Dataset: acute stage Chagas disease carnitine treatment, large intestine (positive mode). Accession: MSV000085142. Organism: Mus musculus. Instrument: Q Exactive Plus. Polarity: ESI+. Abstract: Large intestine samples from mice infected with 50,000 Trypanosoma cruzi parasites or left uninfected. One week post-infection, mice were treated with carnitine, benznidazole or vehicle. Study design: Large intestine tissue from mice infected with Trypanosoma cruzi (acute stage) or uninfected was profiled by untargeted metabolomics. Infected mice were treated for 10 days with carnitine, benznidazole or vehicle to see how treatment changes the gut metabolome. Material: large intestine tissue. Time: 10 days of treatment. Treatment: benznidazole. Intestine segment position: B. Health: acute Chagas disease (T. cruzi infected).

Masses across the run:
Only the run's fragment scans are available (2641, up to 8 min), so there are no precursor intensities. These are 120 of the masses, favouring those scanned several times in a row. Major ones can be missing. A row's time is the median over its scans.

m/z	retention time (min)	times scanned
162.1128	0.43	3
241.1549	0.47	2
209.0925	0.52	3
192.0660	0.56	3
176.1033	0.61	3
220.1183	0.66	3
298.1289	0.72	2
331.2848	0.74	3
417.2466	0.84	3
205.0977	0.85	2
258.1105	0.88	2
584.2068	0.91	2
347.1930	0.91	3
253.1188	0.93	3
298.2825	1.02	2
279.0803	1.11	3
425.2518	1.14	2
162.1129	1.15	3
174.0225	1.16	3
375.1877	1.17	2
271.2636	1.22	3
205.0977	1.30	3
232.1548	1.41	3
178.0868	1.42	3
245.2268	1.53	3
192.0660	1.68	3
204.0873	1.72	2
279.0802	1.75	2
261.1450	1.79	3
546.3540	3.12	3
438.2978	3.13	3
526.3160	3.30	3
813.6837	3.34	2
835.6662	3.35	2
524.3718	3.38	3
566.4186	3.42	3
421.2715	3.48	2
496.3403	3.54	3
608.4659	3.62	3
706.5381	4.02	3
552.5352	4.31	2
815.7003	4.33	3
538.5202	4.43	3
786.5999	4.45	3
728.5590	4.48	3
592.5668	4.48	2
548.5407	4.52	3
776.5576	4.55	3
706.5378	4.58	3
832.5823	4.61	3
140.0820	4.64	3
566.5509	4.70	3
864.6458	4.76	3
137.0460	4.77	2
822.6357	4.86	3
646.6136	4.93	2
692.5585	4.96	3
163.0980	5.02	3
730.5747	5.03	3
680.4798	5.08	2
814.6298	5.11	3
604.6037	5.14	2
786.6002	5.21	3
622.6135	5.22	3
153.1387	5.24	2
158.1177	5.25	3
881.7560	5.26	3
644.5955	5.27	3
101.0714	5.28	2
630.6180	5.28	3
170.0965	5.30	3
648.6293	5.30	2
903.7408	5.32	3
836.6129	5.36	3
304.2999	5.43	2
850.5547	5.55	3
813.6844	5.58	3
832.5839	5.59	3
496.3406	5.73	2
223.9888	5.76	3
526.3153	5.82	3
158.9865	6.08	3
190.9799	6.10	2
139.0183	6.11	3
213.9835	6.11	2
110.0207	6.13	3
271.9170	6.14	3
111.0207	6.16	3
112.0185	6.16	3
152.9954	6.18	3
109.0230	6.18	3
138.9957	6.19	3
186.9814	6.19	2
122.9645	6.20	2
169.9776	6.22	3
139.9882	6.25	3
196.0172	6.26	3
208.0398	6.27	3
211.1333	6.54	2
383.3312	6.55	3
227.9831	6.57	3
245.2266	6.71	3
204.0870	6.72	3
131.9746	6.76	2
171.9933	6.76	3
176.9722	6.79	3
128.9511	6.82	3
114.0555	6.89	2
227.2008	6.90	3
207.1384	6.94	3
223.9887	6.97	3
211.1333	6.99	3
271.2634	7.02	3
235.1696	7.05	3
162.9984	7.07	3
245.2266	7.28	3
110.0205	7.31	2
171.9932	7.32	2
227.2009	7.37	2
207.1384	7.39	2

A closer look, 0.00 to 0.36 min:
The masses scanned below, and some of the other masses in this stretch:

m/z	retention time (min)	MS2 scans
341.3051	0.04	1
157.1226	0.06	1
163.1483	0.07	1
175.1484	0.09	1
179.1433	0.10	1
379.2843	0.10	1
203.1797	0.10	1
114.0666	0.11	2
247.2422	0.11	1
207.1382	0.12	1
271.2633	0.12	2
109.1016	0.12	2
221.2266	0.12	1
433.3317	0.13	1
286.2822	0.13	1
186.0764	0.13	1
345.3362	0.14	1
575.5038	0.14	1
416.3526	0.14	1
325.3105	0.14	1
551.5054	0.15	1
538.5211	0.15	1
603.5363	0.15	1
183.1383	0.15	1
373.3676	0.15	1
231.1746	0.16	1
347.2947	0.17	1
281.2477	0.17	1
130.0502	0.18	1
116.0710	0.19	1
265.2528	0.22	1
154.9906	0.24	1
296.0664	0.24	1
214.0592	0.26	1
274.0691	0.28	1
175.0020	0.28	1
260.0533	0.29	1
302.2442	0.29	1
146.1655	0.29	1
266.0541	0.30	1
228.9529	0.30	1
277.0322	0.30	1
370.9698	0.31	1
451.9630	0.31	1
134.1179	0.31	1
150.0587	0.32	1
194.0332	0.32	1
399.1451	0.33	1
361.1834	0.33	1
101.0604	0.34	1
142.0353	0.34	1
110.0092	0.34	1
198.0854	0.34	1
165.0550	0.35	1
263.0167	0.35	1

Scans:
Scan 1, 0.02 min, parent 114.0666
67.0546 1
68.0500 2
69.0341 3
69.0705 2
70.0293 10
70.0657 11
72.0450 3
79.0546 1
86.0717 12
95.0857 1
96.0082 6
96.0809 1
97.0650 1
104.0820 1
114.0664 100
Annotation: C4H8N3O+; most likely C4H7N3O as [M+H]+. No structure assigned. Confidence 0.96.
Candidates for C4H7N3O [M+H]+, with the chance of each:
- Creatinine, CN1CC(=O)NC1=N (22%)
- not listed (78%)
Fragment ions:
- 70.0293: C3H4NO+ (CH4N2 lost)
- 72.0450: C3H6NO+ (CH2N2 lost)
- 86.0717: C3H8N3+ (CO lost)
- 114.0664: C4H8N3O+ (precursor)

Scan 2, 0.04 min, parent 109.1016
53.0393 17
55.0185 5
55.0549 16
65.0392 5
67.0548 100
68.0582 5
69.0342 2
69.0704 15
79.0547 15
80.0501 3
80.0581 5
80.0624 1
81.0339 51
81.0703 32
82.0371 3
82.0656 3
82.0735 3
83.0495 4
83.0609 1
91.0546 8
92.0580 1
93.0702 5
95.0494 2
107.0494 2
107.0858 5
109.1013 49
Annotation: The ion is C8H13+. May be an in-source fragment. Confidence 1.00.
Fragment ions:
- 53.0393: C4H5+ (C4H8 lost)
- 55.0549: C4H7+ (C4H6 lost)
- 65.0392: C5H5+ (C3H8 lost)
- 67.0548: C5H7+ (C3H6 lost)
- 69.0704: C5H9+ (C3H4 lost)
- 79.0547: C6H7+ (C2H6 lost)
- 81.0703: C6H9+ (C2H4 lost)
- 93.0702: C7H9+ (CH4 lost)
- 109.1013: C8H13+ (precursor)

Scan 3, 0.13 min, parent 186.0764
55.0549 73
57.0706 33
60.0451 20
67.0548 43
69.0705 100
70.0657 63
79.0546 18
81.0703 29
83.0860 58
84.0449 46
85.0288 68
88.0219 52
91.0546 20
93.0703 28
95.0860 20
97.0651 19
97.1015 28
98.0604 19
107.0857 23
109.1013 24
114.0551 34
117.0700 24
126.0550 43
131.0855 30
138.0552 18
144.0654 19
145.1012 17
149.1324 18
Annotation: The ion is C8H12NO4+. Confidence 0.98.
Fragment ions:
- 55.0549: C4H7+
- 57.0706: C4H9+
- 60.0451: C2H6NO+
- 67.0548: C5H7+
- 69.0705: C5H9+
- 70.0657: C4H8N+
- 79.0546: C6H7+
- 81.0703: C6H9+
- 83.0860: C6H11+
- 84.0449: C4H6NO+
- 85.0288: C4H5O2+
- 91.0546: C7H7+ (CH5NO4 lost)
- 93.0703: C7H9+ (CH3NO4 lost)
- 95.0860: C7H11+ (CHNO4 lost)
- 97.0651: C6H9O+ (C2H3NO3 lost)
- 98.0604: C5H8NO+ (C3H4O3 lost)
- 114.0551: C5H8NO2+ (C3H4O2 lost)
- 126.0550: C6H8NO2+ (C2H4O2 lost)
- 138.0552: C7H8NO2+ (CH4O2 lost)
- 144.0654: C6H10NO3+ (C2H2O lost)

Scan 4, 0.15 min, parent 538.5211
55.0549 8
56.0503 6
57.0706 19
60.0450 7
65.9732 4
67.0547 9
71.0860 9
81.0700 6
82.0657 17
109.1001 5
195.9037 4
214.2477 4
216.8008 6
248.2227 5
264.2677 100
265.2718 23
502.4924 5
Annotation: Probably Cer 34:1;O2, C34H67NO3, as [M+H]+. A better scan would help confirm this. Confidence 0.79.
Fragment ions:
- 55.0549: C4H7+
- 56.0503: C3H6N+
- 57.0706: C4H9+
- 60.0450: C2H6NO+
- 67.0547: C5H7+
- 71.0860: C5H11+
- 81.0700: C6H9+
- 82.0657: C5H8N+
- 248.2227: C13H30NO3+
- 264.2677: C18H34N+

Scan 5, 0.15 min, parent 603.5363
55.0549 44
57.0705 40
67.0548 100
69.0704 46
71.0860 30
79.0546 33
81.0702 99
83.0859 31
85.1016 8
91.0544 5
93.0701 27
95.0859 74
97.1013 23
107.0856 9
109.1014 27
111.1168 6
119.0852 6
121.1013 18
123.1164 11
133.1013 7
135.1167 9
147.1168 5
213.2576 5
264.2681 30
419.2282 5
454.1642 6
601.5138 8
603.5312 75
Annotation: Ranked ion formulas (unconfirmed): C39H71O4+ 0.84. Top candidate: [M+H]+ of C39H70O4. If C39H71O4+: fragments: 213.2576 C15H33+, 147.1168 C11H15+, 135.1167 C10H15+, 133.1013 C10H13+, 123.1164 C9H15+, 121.1013 C9H13+, 119.0852 C9H11+, 111.1168 C8H15+, 109.1014 C8H13+, 107.0856 C8H11+, 97.1013 C7H13+, 95.0859 C7H11+, 93.0701 C7H9+, 91.0544 C7H7+, 85.1016 C6H13+, 83.0859 C6H11+, 81.0702 C6H9+, 79.0546 C6H7+, 71.0860 C5H11+, 69.0704 C5H9+, 67.0548 C5H7+, 57.0705 C4H9+, 55.0549 C4H7+. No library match.

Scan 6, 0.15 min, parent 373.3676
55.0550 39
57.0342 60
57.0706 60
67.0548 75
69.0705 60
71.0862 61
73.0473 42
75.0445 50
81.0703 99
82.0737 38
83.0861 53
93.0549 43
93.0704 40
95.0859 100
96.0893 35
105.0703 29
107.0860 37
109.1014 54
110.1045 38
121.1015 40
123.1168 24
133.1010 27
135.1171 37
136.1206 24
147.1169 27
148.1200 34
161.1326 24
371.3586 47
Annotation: Tentatively the lipid MG O-20:0 (C23H48O3, [M+H]+). Confidence 0.66.
Fragment ions:
- 55.0550: C4H7+
- 57.0342: C3H5O+
- 57.0706: C4H9+
- 67.0548: C5H7+
- 69.0705: C5H9+
- 71.0862: C5H11+
- 75.0445: C3H7O2+
- 81.0703: C6H9+
- 83.0861: C6H11+
- 93.0549: C3H9O3+
- 93.0704: C7H9+
- 95.0859: C7H11+
- 107.0860: C8H11+
- 109.1014: C8H13+
- 121.1015: C9H13+
- 123.1168: C9H15+
- 135.1171: C10H15+

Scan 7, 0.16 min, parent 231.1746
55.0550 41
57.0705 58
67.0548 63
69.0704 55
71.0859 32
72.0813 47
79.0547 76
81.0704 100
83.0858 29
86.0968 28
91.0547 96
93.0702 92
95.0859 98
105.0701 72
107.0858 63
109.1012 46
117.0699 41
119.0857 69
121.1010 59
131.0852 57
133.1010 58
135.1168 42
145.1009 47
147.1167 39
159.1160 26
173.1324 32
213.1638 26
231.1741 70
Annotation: Losses from the precursor: H2O to 213.1638. By mass alone: 173.1324 C13H17+, 147.1167 C11H15+, 145.1009 C11H13+, 135.1168 C10H15+, 133.1010 C10H13+, 131.0852 C10H11+, 121.1010 C9H13+, 119.0857 C9H11+, 117.0699 C9H9+, 109.1012 C8H13+, 107.0858 C8H11+, 105.0701 C8H9+, 95.0859 C7H11+, 93.0702 C7H9+, 91.0547 C7H7+, 83.0858 C6H11+, 81.0704 C6H9+, 79.0547 C6H7+, 71.0859 C5H11+, 69.0704 C5H9+, 67.0548 C5H7+, 57.0705 C4H9+, 55.0550 C4H7+. Formula: undetermined. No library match.

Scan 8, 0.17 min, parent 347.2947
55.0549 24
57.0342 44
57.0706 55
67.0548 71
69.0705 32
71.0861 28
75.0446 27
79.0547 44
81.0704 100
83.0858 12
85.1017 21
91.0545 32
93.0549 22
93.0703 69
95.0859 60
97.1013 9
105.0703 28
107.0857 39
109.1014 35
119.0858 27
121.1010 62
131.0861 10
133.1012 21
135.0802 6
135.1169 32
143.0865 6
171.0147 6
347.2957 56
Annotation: Probably FA 23:4, C23H38O2, as [M+H]+. Confidence 0.71.
Fragment ions:
- 55.0549: C4H7+
- 57.0342: C3H5O+
- 57.0706: C4H9+
- 67.0548: C5H7+
- 69.0705: C5H9+
- 71.0861: C5H11+
- 75.0446: C3H7O2+
- 79.0547: C6H7+
- 81.0704: C6H9+
- 83.0858: C6H11+
- 85.1017: C6H13+
- 91.0545: C7H7+
- 93.0703: C7H9+
- 95.0859: C7H11+
- 97.1013: C7H13+
- 105.0703: C8H9+
- 107.0857: C8H11+
- 109.1014: C8H13+
- 119.0858: C9H11+
- 121.1010: C9H13+
- 131.0861: C10H11+
- 133.1012: C10H13+
- 135.0802: C9H11O+
- 135.1169: C10H15+
- 143.0865: C11H11+
- 347.2957: C23H39O2+ (precursor)

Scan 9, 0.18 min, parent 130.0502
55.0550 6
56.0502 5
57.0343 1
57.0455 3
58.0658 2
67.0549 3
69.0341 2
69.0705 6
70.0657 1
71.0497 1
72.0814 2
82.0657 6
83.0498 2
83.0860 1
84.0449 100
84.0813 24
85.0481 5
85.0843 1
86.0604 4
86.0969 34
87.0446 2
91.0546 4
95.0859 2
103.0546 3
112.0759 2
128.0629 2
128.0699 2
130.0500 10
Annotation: Likely Pyroglutamic acid, O=C1CCC(C(=O)O)N1 or a close isomer (C5H7NO3, [M+H]+). Confidence 0.76. Class: Carboxylic acids and derivatives.
Candidates for C5H7NO3 [M+H]+, with the chance of each:
- Pyroglutamic acid, O=C1CCC(C(=O)O)N1 (38%)
- 4-hydroxy-2,3-dihydro-1H-pyrrole-2-carboxylic acid, O=C(O)C1CC(O)=CN1 (3%)
- not listed (59%)
Fragment ions:
- 55.0550: C4H7+ (CHNO3 lost)
- 56.0502: C3H6N+ (C2H2O3 lost)
- 84.0449: C4H6NO+ (CH2O2 lost)
- 86.0604: C4H8NO+ (CO2 lost)
- 130.0500: C5H8NO3+ (precursor)

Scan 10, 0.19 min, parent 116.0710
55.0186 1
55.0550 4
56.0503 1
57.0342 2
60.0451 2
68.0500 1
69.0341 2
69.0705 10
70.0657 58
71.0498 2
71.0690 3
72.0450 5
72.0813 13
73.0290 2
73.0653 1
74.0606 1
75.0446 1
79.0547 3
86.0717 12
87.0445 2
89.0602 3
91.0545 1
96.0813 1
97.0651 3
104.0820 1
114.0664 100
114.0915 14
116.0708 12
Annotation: The ion is C5H10NO2+. May be an in-source fragment. Much of the strong signal is not assigned to this ion.

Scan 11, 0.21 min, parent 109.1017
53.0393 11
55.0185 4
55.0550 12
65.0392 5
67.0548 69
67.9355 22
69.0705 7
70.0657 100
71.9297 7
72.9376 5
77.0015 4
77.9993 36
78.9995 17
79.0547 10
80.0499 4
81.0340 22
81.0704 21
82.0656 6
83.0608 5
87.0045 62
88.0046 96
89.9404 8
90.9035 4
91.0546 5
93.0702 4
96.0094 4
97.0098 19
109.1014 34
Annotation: Losses from the precursor: C2H4 to 81.0704, C3H6 to 67.0548, C4H8 to 53.0393. By mass alone: 81.0704 C6H9+, 79.0547 C6H7+, 69.0705 C5H9+, 67.0548 C5H7+, 65.0392 C5H5+, 55.0550 C4H7+, 53.0393 C4H5+. Formula: undetermined. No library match.

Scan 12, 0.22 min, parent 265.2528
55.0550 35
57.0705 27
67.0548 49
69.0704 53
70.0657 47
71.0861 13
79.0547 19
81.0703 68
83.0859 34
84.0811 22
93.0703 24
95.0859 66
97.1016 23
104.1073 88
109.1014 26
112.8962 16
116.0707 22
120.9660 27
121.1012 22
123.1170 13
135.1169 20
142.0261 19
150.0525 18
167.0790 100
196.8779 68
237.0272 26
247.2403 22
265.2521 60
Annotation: By mass alone: 135.1169 C10H15+, 123.1170 C9H15+, 121.1012 C9H13+, 109.1014 C8H13+, 97.1016 C7H13+, 95.0859 C7H11+, 93.0703 C7H9+, 83.0859 C6H11+, 81.0703 C6H9+, 79.0547 C6H7+, 71.0861 C5H11+, 69.0704 C5H9+, 67.0548 C5H7+, 57.0705 C4H9+, 55.0550 C4H7+. Formula: undetermined. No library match.

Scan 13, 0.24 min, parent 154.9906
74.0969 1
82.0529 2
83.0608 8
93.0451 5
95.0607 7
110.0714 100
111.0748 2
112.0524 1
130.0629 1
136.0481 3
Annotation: Likely iron adduct ion: FeC4H7N2O+. A better scan would help confirm this. Confidence 0.92.

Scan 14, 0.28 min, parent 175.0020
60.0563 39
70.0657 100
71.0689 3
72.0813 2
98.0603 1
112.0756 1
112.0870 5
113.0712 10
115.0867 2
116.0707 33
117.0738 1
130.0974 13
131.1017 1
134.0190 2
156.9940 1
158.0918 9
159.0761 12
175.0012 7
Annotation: Ion formula probably C5H4KN4O+. Another ion of the same compound would help confirm this. Much of the strong signal is not assigned to this ion.

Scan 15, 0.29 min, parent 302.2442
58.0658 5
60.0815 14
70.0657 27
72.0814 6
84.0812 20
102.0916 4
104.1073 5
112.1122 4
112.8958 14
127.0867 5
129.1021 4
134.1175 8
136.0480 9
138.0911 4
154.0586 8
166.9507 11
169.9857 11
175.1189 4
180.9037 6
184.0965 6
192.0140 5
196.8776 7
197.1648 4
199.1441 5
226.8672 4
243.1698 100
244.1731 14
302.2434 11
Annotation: Ion formula probably C15H32N3O3+. Confidence 0.78.
Fragment ions:
- 58.0658: C3H8N+
- 60.0815: C3H10N+
- 70.0657: C4H8N+
- 72.0814: C4H10N+
- 84.0812: C5H10N+
- 104.1073: C5H14NO+
- 127.0867: C6H11N2O+
- 134.1175: C6H16NO2+
- 199.1441: C10H19N2O2+
- 243.1698: C12H23N2O3+ (C3H9N lost)
- 302.2434: C15H32N3O3+ (precursor)

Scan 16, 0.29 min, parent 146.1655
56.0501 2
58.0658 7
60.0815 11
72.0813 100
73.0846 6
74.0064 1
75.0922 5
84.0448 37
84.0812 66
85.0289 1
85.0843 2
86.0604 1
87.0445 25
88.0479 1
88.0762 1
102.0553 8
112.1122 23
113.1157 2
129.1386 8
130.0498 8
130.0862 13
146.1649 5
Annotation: Best structure, with high confidence: spermidine, NCCCCNCCCN (C7H19N3, [M+H]+). Much of the strong signal is not assigned to this ion.

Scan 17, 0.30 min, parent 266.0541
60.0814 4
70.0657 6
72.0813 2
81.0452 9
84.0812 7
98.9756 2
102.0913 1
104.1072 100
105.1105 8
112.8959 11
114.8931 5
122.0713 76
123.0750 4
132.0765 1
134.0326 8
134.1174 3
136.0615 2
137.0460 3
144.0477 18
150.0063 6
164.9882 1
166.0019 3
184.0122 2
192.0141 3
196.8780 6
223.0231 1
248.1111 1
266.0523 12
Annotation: By mass alone: 122.0713 C6H8N3+, 84.0812 C5H10N+, 81.0452 C4H5N2+, 70.0657 C4H8N+. Formula: undetermined. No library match.

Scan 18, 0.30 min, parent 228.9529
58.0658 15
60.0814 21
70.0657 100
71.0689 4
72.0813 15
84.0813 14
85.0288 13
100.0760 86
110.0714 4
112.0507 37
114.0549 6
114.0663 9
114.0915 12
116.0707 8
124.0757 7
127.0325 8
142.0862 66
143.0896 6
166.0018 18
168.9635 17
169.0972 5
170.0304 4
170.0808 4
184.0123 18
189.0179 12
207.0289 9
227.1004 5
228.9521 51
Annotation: Formula: undetermined. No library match.

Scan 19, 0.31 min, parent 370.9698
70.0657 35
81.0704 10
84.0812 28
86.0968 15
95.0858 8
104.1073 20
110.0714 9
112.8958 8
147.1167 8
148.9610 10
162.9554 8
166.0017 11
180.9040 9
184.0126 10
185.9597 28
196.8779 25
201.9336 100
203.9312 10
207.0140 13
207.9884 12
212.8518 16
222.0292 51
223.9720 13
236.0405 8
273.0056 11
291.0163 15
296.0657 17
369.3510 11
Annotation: By mass alone: 147.1167 C11H15+, 110.0714 C5H8N3+, 104.1073 C5H14NO+, 95.0858 C7H11+, 86.0968 C5H12N+, 84.0812 C5H10N+, 81.0704 C6H9+, 70.0657 C4H8N+. Formula: undetermined. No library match.

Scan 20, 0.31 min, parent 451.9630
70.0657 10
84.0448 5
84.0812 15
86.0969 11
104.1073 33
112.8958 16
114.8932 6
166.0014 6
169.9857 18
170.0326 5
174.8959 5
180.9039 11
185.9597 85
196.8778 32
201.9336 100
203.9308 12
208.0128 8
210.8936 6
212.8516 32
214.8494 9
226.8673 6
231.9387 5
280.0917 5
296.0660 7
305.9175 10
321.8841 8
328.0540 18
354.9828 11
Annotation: Reads as inorganic or metal-containing ion. Confidence 0.80.

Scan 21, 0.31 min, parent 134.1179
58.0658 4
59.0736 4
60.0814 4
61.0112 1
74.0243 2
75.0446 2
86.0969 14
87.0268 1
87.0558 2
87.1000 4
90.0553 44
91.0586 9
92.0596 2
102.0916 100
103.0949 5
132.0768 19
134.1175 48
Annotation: C6H16NO2+; most likely C6H16NO2 as [M]+. No structure assigned. A better scan would help confirm this. Confidence 0.70.
Candidates for C6H16NO2 [M]+, with the chance of each:
- COC(O)C[N+](C)(C)C (in silico) (16%)
- not listed (84%)
Fragment ions:
- 60.0814: C3H10N+ (C3H6O2 lost)
- 86.0969: C5H12N+ (CH4O2 lost)
- 90.0553: C3H8NO2+ (C3H8 lost)
- 102.0916: C5H12NO+ (CH4O lost)
- 134.1175: C6H16NO2+ (precursor)

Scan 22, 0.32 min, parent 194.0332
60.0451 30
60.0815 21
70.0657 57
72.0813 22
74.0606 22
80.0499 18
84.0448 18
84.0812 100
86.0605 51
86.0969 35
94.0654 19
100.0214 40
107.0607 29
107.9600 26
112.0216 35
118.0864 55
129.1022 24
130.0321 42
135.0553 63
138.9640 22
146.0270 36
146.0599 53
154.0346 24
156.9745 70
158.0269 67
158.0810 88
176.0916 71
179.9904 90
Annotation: Ion formula probably C6H9KN3O2+. Much of the strong signal is not assigned to this ion.

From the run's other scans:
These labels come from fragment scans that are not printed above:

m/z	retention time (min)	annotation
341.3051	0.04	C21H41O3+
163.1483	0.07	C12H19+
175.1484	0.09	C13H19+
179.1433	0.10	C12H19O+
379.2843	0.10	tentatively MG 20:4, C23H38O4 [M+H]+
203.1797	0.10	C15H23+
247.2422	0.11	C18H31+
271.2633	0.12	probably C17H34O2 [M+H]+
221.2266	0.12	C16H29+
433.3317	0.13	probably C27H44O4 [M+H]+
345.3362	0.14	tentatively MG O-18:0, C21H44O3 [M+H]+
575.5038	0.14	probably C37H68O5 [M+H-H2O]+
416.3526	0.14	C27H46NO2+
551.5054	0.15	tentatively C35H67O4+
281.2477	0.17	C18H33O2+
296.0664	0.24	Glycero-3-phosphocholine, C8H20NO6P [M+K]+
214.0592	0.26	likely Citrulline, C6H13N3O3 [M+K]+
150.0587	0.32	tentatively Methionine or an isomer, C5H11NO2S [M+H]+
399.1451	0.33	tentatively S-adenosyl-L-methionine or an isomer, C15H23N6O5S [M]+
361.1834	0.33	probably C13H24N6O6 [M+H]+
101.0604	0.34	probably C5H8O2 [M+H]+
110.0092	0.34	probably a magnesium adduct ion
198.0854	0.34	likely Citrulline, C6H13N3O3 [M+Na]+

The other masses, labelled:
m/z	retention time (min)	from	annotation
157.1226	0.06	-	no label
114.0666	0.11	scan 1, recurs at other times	probably C4H7N3O [M+H]+ (perhaps background, or a peak's tail)
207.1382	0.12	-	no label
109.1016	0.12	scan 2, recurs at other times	C8H13+ (perhaps background, or a peak's tail)
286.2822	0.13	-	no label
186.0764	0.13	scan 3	C8H12NO4+
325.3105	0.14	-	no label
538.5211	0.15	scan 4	likely Cer 34:1;O2, C34H67NO3 [M+H]+
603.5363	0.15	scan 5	no label
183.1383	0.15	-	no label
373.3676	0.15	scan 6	tentatively MG O-20:0, C23H48O3 [M+H]+
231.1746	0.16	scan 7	no label
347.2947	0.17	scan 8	likely FA 23:4, C23H38O2 [M+H]+
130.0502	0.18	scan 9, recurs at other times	likely Pyroglutamic acid or an isomer, C5H7NO3 [M+H]+ (perhaps background, or a peak's tail)
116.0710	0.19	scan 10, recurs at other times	probably C5H10NO2+ (the spectrum may be mixed) (perhaps background, or a peak's tail)
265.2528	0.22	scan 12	no label
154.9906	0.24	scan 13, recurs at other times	probably an iron adduct ion (perhaps background, or a peak's tail)
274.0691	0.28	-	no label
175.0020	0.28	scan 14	tentatively C5H4KN4O+ (the spectrum may be mixed)
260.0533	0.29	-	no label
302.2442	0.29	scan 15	tentatively C15H32N3O3+
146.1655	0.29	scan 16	likely spermidine, C7H19N3 [M+H]+ (the spectrum may be mixed)
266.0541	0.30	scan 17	no label
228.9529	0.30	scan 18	no label
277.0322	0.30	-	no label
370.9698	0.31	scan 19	no label
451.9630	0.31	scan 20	probably an inorganic or metal-containing ion
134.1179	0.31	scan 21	probably C6H16NO2 [M]+
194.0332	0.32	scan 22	tentatively C6H9KN3O2+ (the spectrum may be mixed)
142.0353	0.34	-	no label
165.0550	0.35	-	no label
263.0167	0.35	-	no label